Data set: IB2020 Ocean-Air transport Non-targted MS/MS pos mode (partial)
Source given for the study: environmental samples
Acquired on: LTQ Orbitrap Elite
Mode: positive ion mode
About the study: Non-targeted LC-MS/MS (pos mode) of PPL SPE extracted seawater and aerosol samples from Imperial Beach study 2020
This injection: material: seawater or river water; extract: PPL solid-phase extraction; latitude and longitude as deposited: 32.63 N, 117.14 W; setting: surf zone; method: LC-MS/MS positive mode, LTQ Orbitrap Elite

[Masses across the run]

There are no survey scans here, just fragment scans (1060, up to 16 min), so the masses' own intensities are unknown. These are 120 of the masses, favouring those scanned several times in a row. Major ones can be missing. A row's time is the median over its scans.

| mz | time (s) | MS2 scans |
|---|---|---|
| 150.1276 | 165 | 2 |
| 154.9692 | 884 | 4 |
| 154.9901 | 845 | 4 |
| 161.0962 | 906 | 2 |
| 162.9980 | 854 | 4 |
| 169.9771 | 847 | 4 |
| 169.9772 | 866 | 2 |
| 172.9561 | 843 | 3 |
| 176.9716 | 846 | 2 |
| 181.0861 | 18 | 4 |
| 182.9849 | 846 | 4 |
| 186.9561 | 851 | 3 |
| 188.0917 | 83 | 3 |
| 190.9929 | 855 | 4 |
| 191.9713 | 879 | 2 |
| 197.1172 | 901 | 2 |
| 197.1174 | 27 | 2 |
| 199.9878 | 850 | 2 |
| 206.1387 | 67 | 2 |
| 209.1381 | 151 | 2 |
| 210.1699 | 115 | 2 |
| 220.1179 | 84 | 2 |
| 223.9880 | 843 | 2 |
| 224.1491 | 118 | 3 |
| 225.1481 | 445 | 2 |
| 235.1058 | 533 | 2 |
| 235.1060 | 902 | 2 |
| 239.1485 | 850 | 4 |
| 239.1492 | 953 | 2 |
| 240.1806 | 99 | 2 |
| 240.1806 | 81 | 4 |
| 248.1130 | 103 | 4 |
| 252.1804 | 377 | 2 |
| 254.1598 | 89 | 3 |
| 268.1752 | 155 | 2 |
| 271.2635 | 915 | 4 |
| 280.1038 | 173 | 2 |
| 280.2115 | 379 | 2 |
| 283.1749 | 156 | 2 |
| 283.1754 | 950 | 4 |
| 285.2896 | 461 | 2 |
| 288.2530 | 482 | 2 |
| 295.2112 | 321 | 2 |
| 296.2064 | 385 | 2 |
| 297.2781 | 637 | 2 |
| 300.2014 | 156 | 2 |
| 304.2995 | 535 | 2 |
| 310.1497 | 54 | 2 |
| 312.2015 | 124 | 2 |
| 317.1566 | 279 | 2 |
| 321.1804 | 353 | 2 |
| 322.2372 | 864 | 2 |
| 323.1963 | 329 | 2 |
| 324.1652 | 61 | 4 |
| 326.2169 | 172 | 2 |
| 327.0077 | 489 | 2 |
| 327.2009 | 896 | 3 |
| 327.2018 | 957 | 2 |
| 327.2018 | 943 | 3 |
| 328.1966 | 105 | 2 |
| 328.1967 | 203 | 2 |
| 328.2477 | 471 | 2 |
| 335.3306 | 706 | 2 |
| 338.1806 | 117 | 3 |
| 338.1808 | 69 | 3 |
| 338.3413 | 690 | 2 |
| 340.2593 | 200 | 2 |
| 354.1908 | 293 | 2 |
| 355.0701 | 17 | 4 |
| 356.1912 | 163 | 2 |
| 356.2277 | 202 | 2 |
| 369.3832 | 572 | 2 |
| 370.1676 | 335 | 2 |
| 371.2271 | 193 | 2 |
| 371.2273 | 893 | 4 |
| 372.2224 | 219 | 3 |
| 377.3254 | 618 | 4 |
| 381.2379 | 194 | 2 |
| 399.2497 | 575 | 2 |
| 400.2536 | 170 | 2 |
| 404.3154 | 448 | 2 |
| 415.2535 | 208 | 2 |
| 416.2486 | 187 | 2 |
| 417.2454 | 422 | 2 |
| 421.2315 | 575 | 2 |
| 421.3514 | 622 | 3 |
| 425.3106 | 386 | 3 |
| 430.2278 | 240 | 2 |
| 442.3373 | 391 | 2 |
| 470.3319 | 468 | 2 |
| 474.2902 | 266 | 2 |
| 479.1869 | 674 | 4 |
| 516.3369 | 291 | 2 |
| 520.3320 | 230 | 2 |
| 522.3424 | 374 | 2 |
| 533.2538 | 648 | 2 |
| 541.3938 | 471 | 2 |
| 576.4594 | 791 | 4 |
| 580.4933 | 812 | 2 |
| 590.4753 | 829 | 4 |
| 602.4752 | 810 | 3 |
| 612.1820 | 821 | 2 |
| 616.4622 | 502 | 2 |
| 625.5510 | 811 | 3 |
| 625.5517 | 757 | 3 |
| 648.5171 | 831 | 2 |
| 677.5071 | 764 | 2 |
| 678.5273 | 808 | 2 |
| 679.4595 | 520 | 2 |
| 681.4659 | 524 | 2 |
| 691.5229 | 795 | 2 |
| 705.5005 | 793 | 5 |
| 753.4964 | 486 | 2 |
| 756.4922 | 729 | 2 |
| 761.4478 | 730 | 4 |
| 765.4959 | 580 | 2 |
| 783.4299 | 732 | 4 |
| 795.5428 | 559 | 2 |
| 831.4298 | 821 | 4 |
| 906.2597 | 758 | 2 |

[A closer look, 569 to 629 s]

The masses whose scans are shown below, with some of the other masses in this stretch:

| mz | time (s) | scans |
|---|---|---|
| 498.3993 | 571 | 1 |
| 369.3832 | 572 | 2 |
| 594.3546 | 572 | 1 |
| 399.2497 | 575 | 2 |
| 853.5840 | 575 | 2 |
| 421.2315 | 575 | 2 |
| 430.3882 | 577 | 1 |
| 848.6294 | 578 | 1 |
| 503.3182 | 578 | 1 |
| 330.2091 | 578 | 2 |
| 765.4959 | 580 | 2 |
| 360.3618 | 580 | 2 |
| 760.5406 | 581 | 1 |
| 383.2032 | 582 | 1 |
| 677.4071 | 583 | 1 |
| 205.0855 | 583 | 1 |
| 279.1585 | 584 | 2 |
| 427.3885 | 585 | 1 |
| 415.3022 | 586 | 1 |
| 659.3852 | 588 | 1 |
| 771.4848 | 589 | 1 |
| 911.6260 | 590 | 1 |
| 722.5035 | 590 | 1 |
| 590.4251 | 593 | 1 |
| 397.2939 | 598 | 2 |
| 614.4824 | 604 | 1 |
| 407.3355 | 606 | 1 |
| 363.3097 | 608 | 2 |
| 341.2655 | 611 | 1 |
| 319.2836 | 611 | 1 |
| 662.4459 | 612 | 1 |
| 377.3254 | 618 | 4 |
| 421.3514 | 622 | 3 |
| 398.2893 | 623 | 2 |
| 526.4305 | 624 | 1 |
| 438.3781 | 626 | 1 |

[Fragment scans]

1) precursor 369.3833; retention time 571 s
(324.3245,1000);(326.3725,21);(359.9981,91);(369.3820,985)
Likely formula C23H48N2O ([M+H]+, ion C23H49N2O+). Confidence 0.84.
Peak assignments: 324.3245 = C21H42NO+ loss of C2H7N; 369.3820 = precursor
Ranked candidates for C23H48N2O [M+H]+: Stearamidopropyl dimethylamine, CCCCCCCCCCCCCCCCCC(=O)NCCCN(C)C: 0.41; N-[3-(dimethylamino)propyl]-16-methylheptadecanamide, CC(C)CCCCCCCCCCCCCCC(=O)NCCCN(C)C: 0.27; N-[1-(dimethylamino)propan-2-yl]octadecanamide, CCCCCCCCCCCCCCCCCC(=O)NC(C)CN(C)C: 0.08; none of these: 0.24

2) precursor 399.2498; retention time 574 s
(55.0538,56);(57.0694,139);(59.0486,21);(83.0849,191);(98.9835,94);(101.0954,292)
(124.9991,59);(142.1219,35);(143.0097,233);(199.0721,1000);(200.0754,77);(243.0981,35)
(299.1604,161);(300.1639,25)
Neutral formula C18H39O7P ([M+H]+); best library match Tri(butoxyethyl)phosphate, SMILES CCCCOCCOP(=O)(OCCOCCCC)OCCOCCCC. Belongs to Organic acids and derivatives / Organic phosphoric acids and derivatives.
Peak assignments: 57.0694 = C4H9+; 59.0486 = C3H7O+; 83.0849 = C6H11+; 98.9835 = H4O4P+; 101.0954 = C6H13O+; 124.9991 = C2H6O4P+; 143.0097 = C2H8O5P+; 199.0721 = C6H16O5P+; 243.0981 = C8H20O6P+; 299.1604 = C12H28O6P+

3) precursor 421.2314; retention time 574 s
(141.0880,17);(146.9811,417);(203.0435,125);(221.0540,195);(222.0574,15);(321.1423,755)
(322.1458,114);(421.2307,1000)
Elutes with scan 2, and the two masses fit one molecule, C18H39O7P, as [M+H]+ there and [M+Na]+ here. The ion is then C18H39NaO7P+.
Peak assignments: 146.9811 = C2H5NaO4P+; 203.0435 = C6H13NaO4P+; 221.0540 = C6H15NaO5P+; 321.1423 = C12H27NaO6P+; 421.2307 = precursor
Ranked candidates for C18H39O7P [M+Na]+: Tri(butoxyethyl)phosphate, CCCCOCCOP(=O)(OCCOCCCC)OCCOCCCC: 0.17; none of these: 0.83

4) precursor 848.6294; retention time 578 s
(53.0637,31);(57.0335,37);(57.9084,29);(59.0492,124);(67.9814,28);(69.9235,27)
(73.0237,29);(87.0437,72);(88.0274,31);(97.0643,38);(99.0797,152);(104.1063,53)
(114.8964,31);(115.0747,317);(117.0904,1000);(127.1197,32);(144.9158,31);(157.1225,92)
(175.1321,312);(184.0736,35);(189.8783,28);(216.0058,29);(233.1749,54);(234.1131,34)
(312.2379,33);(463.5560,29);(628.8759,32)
Likely CC(O)COC(C)COC(C)COC(C)COC(C)COC(C)COC(C)COC(C)COC(C)COC(C)COC(C)COC(C)COC(C)COC(C)CO (C42H86O15, [M+NH4]+). Confidence 0.76. Class: Organooxygen compounds.
Peak assignments: 59.0492 = C3H7O+; 87.0437 = C4H7O2+; 99.0797 = C6H11O+; 115.0747 = C6H11O2+; 117.0904 = C6H13O2+; 157.1225 = C9H17O2+; 175.1321 = C9H19O3+
Ranked candidates for C42H86O15 [M+NH4]+: CC(O)COC(C)COC(C)COC(C)COC(C)COC(C)COC(C)COC(C)COC(C)COC(C)COC(C)COC(C)COC(C)COC(C)CO: 0.76; none of these: 0.24

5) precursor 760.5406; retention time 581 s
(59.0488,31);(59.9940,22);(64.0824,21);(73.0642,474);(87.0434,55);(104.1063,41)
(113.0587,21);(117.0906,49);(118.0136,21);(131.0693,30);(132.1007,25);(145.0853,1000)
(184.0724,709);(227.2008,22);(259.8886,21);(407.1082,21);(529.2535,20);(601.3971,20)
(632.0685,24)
Fragments with one fitting formula: 145.0853 C7H13O3+, 87.0434 C4H7O2+, 73.0642 C4H9O+.

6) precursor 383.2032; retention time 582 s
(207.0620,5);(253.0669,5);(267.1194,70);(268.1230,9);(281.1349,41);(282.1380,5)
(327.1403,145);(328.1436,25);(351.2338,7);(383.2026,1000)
Likely Tributyl citrate, CCCCOC(=O)CC(O)(CC(=O)OCCCC)C(=O)OCCCC (C18H32O7, [M+Na]+). Confidence 0.86. Class: Carboxylic acids and derivatives.
Peak assignments: 267.1194 = C12H20NaO5+; 281.1349 = C13H22NaO5+; 327.1403 = C14H24NaO7+ loss of C4H8; 383.2026 = precursor
Ranked candidates for C18H32O7 [M+Na]+: Tributyl citrate, CCCCOC(=O)CC(O)(CC(=O)OCCCC)C(=O)OCCCC: 0.86; tris(2-methylpropyl) 2-hydroxypropane-1,2,3-tricarboxylate, CC(C)COC(=O)CC(O)(CC(=O)OCC(C)C)C(=O)OCC(C)C: 0.06; none of these: 0.08

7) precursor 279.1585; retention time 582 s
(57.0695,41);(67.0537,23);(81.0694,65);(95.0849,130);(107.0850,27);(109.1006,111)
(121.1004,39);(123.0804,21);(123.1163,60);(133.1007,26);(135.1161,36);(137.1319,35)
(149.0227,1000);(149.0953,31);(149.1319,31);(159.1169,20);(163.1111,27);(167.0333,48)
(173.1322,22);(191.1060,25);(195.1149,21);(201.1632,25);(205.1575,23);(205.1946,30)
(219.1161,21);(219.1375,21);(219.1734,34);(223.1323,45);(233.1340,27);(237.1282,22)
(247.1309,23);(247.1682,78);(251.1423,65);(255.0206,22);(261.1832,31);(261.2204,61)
Likely formula C16H22O4 ([M+H]+, ion C16H23O4+). Confidence 0.90. Class: Benzene and substituted derivatives.
Peak assignments: 57.0695 = C4H9+; 81.0694 = C6H9+; 95.0849 = C7H11+; 109.1006 = C8H13+; 123.1163 = C9H15+; 149.0227 = C8H5O3+; 167.0333 = C8H7O4+; 223.1323 = C13H19O3+ loss of C3H4O

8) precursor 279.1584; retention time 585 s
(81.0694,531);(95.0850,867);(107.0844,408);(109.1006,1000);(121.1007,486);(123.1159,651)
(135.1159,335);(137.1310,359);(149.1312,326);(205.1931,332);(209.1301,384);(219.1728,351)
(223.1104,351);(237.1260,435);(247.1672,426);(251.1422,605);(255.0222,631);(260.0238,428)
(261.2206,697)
Ion formula probably C16H23O4+. Confidence 0.90.
Peak assignments: 81.0694 = C6H9+; 95.0850 = C7H11+; 107.0844 = C8H11+; 109.1006 = C8H13+; 121.1007 = C9H13+; 123.1159 = C9H15+; 135.1159 = C10H15+; 137.1310 = C10H17+; 149.1312 = C11H17+

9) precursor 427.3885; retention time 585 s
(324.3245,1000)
Likely formula C25H50N2O3 ([M+H]+, ion C25H51N2O3+). A better scan would help confirm this. Confidence 0.75.
Peak assignments: 324.3245 = C21H42NO+
Ranked candidates for C25H50N2O3 [M+H]+: carboxymethyl-dimethyl-[3-(octadecanoylamino)propyl]azanium, CCCCCCCCCCCCCCCCCC(=O)NCCC[N+](C)(C)CC(=O)[O-]: 0.37; CC(C)CCCCCCCCCCCCCCC(=O)NCCC[N+](C)(C)CC(=O)[O-]: 0.06; none of these: 0.57

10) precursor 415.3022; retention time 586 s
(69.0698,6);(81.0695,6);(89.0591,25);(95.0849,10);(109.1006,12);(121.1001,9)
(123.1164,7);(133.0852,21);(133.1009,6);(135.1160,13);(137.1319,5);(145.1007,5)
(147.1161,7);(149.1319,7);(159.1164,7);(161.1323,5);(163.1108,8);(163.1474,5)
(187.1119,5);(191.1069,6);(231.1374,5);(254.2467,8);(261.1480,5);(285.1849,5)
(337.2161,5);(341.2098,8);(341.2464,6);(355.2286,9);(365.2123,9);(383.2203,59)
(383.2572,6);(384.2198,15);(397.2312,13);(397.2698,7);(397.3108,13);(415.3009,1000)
Ion formula C21H44NaO6+; adduct and structure open. Another ion of the same compound would help confirm this.

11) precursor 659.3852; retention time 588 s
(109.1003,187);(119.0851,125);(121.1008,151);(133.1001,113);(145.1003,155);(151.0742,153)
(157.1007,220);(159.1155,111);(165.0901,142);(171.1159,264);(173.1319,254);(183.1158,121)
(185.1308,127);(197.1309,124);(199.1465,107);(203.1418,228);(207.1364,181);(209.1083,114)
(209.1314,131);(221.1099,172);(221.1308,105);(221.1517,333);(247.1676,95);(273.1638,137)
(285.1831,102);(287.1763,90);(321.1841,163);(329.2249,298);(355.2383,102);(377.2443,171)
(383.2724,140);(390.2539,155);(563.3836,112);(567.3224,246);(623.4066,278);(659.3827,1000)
Losses from the precursor: HCl to 623.4066. Fragments with one fitting formula: 173.1319 C13H17+, 171.1159 C13H15+, 157.1007 C12H13+, 145.1003 C11H13+, 133.1001 C10H13+, 121.1008 C9H13+, 119.0851 C9H11+, 109.1003 C8H13+.

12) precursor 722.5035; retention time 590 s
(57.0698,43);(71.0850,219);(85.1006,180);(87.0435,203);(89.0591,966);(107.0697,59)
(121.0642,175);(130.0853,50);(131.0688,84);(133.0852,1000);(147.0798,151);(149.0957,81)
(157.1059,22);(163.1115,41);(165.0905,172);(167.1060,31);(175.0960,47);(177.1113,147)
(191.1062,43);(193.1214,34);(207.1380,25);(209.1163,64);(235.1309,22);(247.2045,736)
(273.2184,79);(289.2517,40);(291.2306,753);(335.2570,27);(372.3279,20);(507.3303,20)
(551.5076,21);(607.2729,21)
Tentatively CCCCCCCCCc1ccc(OCCOCCOCCOCCOCCOCCOCCOCCOCCOCCOCCO)cc1 or a related isomer (C37H68O12, [M+NH4]+). Confidence 0.52. Class: Phenol ethers.
Peak assignments: 57.0698 = C4H9+; 71.0850 = C5H11+; 85.1006 = C6H13+; 87.0435 = C4H7O2+; 89.0591 = C4H9O2+; 107.0697 = C4H11O3+; 121.0642 = C8H9O+; 131.0688 = C6H11O3+; 133.0852 = C6H13O3+; 147.0798 = C10H11O+; 149.0957 = C10H13O+; 163.1115 = C11H15O+; 165.0905 = C10H13O2+; 175.0960 = C8H15O4+; 177.1113 = C8H17O4+; 191.1062 = C12H15O2+; 209.1163 = C12H17O3+; 247.2045 = C17H27O+; 291.2306 = C19H31O2+
Ranked candidates for C37H68O12 [M+NH4]+: CCCCCCCCCc1ccc(OCCOCCOCCOCCOCCOCCOCCOCCOCCOCCOCCO)cc1: 0.37; CCCCCCC(C)(C)c1ccc(OCCOCCOCCOCCOCCOCCOCCOCCOCCOCCOCCO)cc1: 0.11; CCC(C)CCC(CC)c1ccc(OCCOCCOCCOCCOCCOCCOCCOCCOCCOCCOCCO)cc1: 0.06; none of these: 0.46

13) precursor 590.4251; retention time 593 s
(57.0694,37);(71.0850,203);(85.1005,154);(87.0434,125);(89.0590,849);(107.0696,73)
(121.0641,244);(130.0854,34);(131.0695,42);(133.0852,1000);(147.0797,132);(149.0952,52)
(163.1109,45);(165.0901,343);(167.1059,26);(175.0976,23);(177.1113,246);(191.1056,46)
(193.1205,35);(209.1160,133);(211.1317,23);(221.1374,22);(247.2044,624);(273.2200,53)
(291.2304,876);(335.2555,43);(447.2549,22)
Tentatively CCCCCCCCCc1ccc(OCCOCCOCCOCCOCCOCCOCCOCCO)cc1 or a related isomer (C31H56O9, [M+NH4]+). Confidence 0.52. Class: Phenol ethers.
Peak assignments: 71.0850 = C5H11+; 85.1005 = C6H13+; 87.0434 = C4H7O2+; 107.0696 = C4H11O3+; 121.0641 = C8H9O+; 131.0695 = C6H11O3+; 147.0797 = C10H11O+; 149.0952 = C10H13O+; 163.1109 = C11H15O+; 165.0901 = C10H13O2+; 191.1056 = C12H15O2+; 209.1160 = C12H17O3+; 247.2044 = C17H27O+; 273.2200 = C19H29O+; 291.2304 = C19H31O2+
Ranked candidates for C31H56O9 [M+NH4]+: CCCCCCCCCc1ccc(OCCOCCOCCOCCOCCOCCOCCOCCO)cc1: 0.30; CCCCCCC(C)(C)c1ccc(OCCOCCOCCOCCOCCOCCOCCOCCO)cc1: 0.20; none of these: 0.50

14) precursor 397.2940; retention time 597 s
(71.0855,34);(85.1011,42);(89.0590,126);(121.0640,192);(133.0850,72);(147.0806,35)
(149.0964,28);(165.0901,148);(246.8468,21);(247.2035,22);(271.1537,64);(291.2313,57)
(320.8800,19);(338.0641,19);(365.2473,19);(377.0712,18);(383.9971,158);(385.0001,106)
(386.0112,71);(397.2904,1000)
Fragments with one fitting formula: 133.0850 C6H13O3+, 121.0640 C8H9O+, 89.0590 C4H9O2+, 85.1011 C6H13+, 71.0855 C5H11+. Commonly read as 133.0850 (polyethylene glycol unit), 89.0590 (polyethylene glycol unit), though other structures fit.

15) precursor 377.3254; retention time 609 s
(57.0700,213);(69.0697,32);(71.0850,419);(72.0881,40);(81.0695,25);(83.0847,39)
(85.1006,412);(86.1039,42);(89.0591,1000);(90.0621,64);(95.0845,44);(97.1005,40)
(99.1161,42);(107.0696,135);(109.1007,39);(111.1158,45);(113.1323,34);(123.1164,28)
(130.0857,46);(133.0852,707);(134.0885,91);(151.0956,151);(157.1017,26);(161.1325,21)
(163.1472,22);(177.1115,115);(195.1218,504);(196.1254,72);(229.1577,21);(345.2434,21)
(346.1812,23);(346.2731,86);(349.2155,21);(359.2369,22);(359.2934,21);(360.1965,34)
Tentatively 2-[2-[2-(2-tridecoxyethoxy)ethoxy]ethoxy]ethanol, CCCCCCCCCCCCCOCCOCCOCCOCCO or a related isomer (C21H44O5, [M+H]+). Confidence 0.57. Class: Organooxygen compounds.
Peak assignments: 57.0700 = C4H9+; 71.0850 = C5H11+; 85.1006 = C6H13+; 95.0845 = C7H11+; 97.1005 = C7H13+; 99.1161 = C7H15+; 107.0696 = C4H11O3+; 111.1158 = C8H15+; 151.0956 = C6H15O4+; 195.1218 = C8H19O5+

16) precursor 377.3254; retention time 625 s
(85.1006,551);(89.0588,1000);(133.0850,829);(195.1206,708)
Likely formula C21H44O5 ([M+H]+, ion C21H45O5+). Confidence 0.86. Class: Organooxygen compounds.
Peak assignments: 85.1006 = C6H13+
Ranked candidates for C21H44O5 [M+H]+: 2-[2-[2-(2-tridecoxyethoxy)ethoxy]ethoxy]ethanol, CCCCCCCCCCCCCOCCOCCOCCOCCO: 0.47; 2-[2-[2-[2-(11-methyldodecoxy)ethoxy]ethoxy]ethoxy]ethanol, CC(C)CCCCCCCCCCOCCOCCOCCOCCO: 0.04; none of these: 0.49

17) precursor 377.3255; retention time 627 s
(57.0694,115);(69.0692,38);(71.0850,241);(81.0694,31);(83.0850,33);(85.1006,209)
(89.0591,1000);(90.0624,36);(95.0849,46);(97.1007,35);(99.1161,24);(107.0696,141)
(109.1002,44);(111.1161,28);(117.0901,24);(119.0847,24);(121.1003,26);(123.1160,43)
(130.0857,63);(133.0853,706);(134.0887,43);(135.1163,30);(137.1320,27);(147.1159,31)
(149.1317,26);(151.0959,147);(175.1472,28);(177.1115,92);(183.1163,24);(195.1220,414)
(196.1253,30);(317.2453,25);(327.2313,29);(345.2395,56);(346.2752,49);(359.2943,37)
Tentatively 2-[2-[2-(2-tridecoxyethoxy)ethoxy]ethoxy]ethanol, CCCCCCCCCCCCCOCCOCCOCCOCCO or a related isomer (C21H44O5, [M+H]+). Confidence 0.57. Class: Organooxygen compounds.
Peak assignments: 57.0694 = C4H9+; 71.0850 = C5H11+; 85.1006 = C6H13+; 95.0849 = C7H11+; 107.0696 = C4H11O3+; 109.1002 = C8H13+; 123.1160 = C9H15+; 151.0959 = C6H15O4+; 195.1220 = C8H19O5+

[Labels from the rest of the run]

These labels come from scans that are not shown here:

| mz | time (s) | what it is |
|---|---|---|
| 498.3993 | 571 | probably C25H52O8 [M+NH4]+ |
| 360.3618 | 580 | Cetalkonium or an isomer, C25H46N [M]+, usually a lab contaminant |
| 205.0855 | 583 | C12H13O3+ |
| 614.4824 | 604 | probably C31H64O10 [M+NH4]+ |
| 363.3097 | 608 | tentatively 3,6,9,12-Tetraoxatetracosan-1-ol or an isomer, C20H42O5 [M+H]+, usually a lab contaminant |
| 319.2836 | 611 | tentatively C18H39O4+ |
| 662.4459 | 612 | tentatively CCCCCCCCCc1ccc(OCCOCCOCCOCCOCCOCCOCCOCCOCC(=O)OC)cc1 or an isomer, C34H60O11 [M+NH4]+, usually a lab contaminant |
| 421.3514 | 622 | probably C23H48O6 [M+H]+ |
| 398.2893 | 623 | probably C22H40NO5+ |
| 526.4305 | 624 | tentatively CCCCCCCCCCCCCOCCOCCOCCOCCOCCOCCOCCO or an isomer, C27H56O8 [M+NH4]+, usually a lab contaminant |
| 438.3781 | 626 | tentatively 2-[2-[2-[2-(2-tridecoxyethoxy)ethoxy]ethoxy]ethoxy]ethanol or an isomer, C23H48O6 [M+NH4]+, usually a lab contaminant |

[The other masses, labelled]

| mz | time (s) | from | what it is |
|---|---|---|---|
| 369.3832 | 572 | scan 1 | probably C23H48N2O [M+H]+ |
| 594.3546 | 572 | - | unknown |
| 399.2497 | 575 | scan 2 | putatively Tri(butoxyethyl)phosphate, C18H39O7P [M+H]+, usually a lab contaminant |
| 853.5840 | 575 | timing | probably [M+Na]+ of the molecule that gives 848.6294 (C42H86O15), usually a lab contaminant |
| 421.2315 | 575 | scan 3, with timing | probably [M+Na]+ of the molecule that gives 399.2497 (putatively Tri(butoxyethyl)phosphate), usually a lab contaminant |
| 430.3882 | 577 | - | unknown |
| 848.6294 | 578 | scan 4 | likely CC(O)COC(C)COC(C)COC(C)COC(C)COC(C)COC(C)COC(C)COC(C)COC(C)COC(C)COC(C)COC(C)COC(C)CO, C42H86O15 [M+NH4]+, usually a lab contaminant |
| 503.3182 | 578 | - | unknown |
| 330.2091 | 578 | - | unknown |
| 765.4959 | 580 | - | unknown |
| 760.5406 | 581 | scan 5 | unknown |
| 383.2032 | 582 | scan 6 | likely Tributyl citrate, C18H32O7 [M+Na]+, usually a lab contaminant |
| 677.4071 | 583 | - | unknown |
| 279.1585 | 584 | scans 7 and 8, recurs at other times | probably C16H22O4 [M+H]+ (perhaps background, or a peak's tail) |
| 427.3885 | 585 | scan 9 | probably C25H50N2O3 [M+H]+ |
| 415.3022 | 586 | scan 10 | probably C21H44NaO6+ |
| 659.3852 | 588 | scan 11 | unknown |
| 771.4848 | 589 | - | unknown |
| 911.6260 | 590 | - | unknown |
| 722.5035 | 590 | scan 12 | tentatively CCCCCCCCCc1ccc(OCCOCCOCCOCCOCCOCCOCCOCCOCCOCCOCCO)cc1 or an isomer, C37H68O12 [M+NH4]+, usually a lab contaminant |
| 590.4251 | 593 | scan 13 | tentatively CCCCCCCCCc1ccc(OCCOCCOCCOCCOCCOCCOCCOCCO)cc1 or an isomer, C31H56O9 [M+NH4]+, usually a lab contaminant |
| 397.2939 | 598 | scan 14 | unknown |
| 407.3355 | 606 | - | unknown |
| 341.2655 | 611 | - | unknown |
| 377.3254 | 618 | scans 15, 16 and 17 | tentatively 2-[2-[2-(2-tridecoxyethoxy)ethoxy]ethoxy]ethanol or an isomer, C21H44O5 [M+H]+, usually a lab contaminant |

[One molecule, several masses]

- At 575 s, 2 masses probably come from one molecule, putatively Tri(butoxyethyl)phosphate (C18H39O7P), usually a lab contaminant: 399.2497 [M+H]+ and 421.2315 [M+Na]+.
- At 578 s, 2 masses probably come from one molecule, likely CC(O)COC(C)COC(C)COC(C)COC(C)COC(C)COC(C)COC(C)COC(C)COC(C)COC(C)COC(C)COC(C)COC(C)CO (C42H86O15), usually a lab contaminant: 848.6294 [M+NH4]+ and 853.5840 [M+Na]+.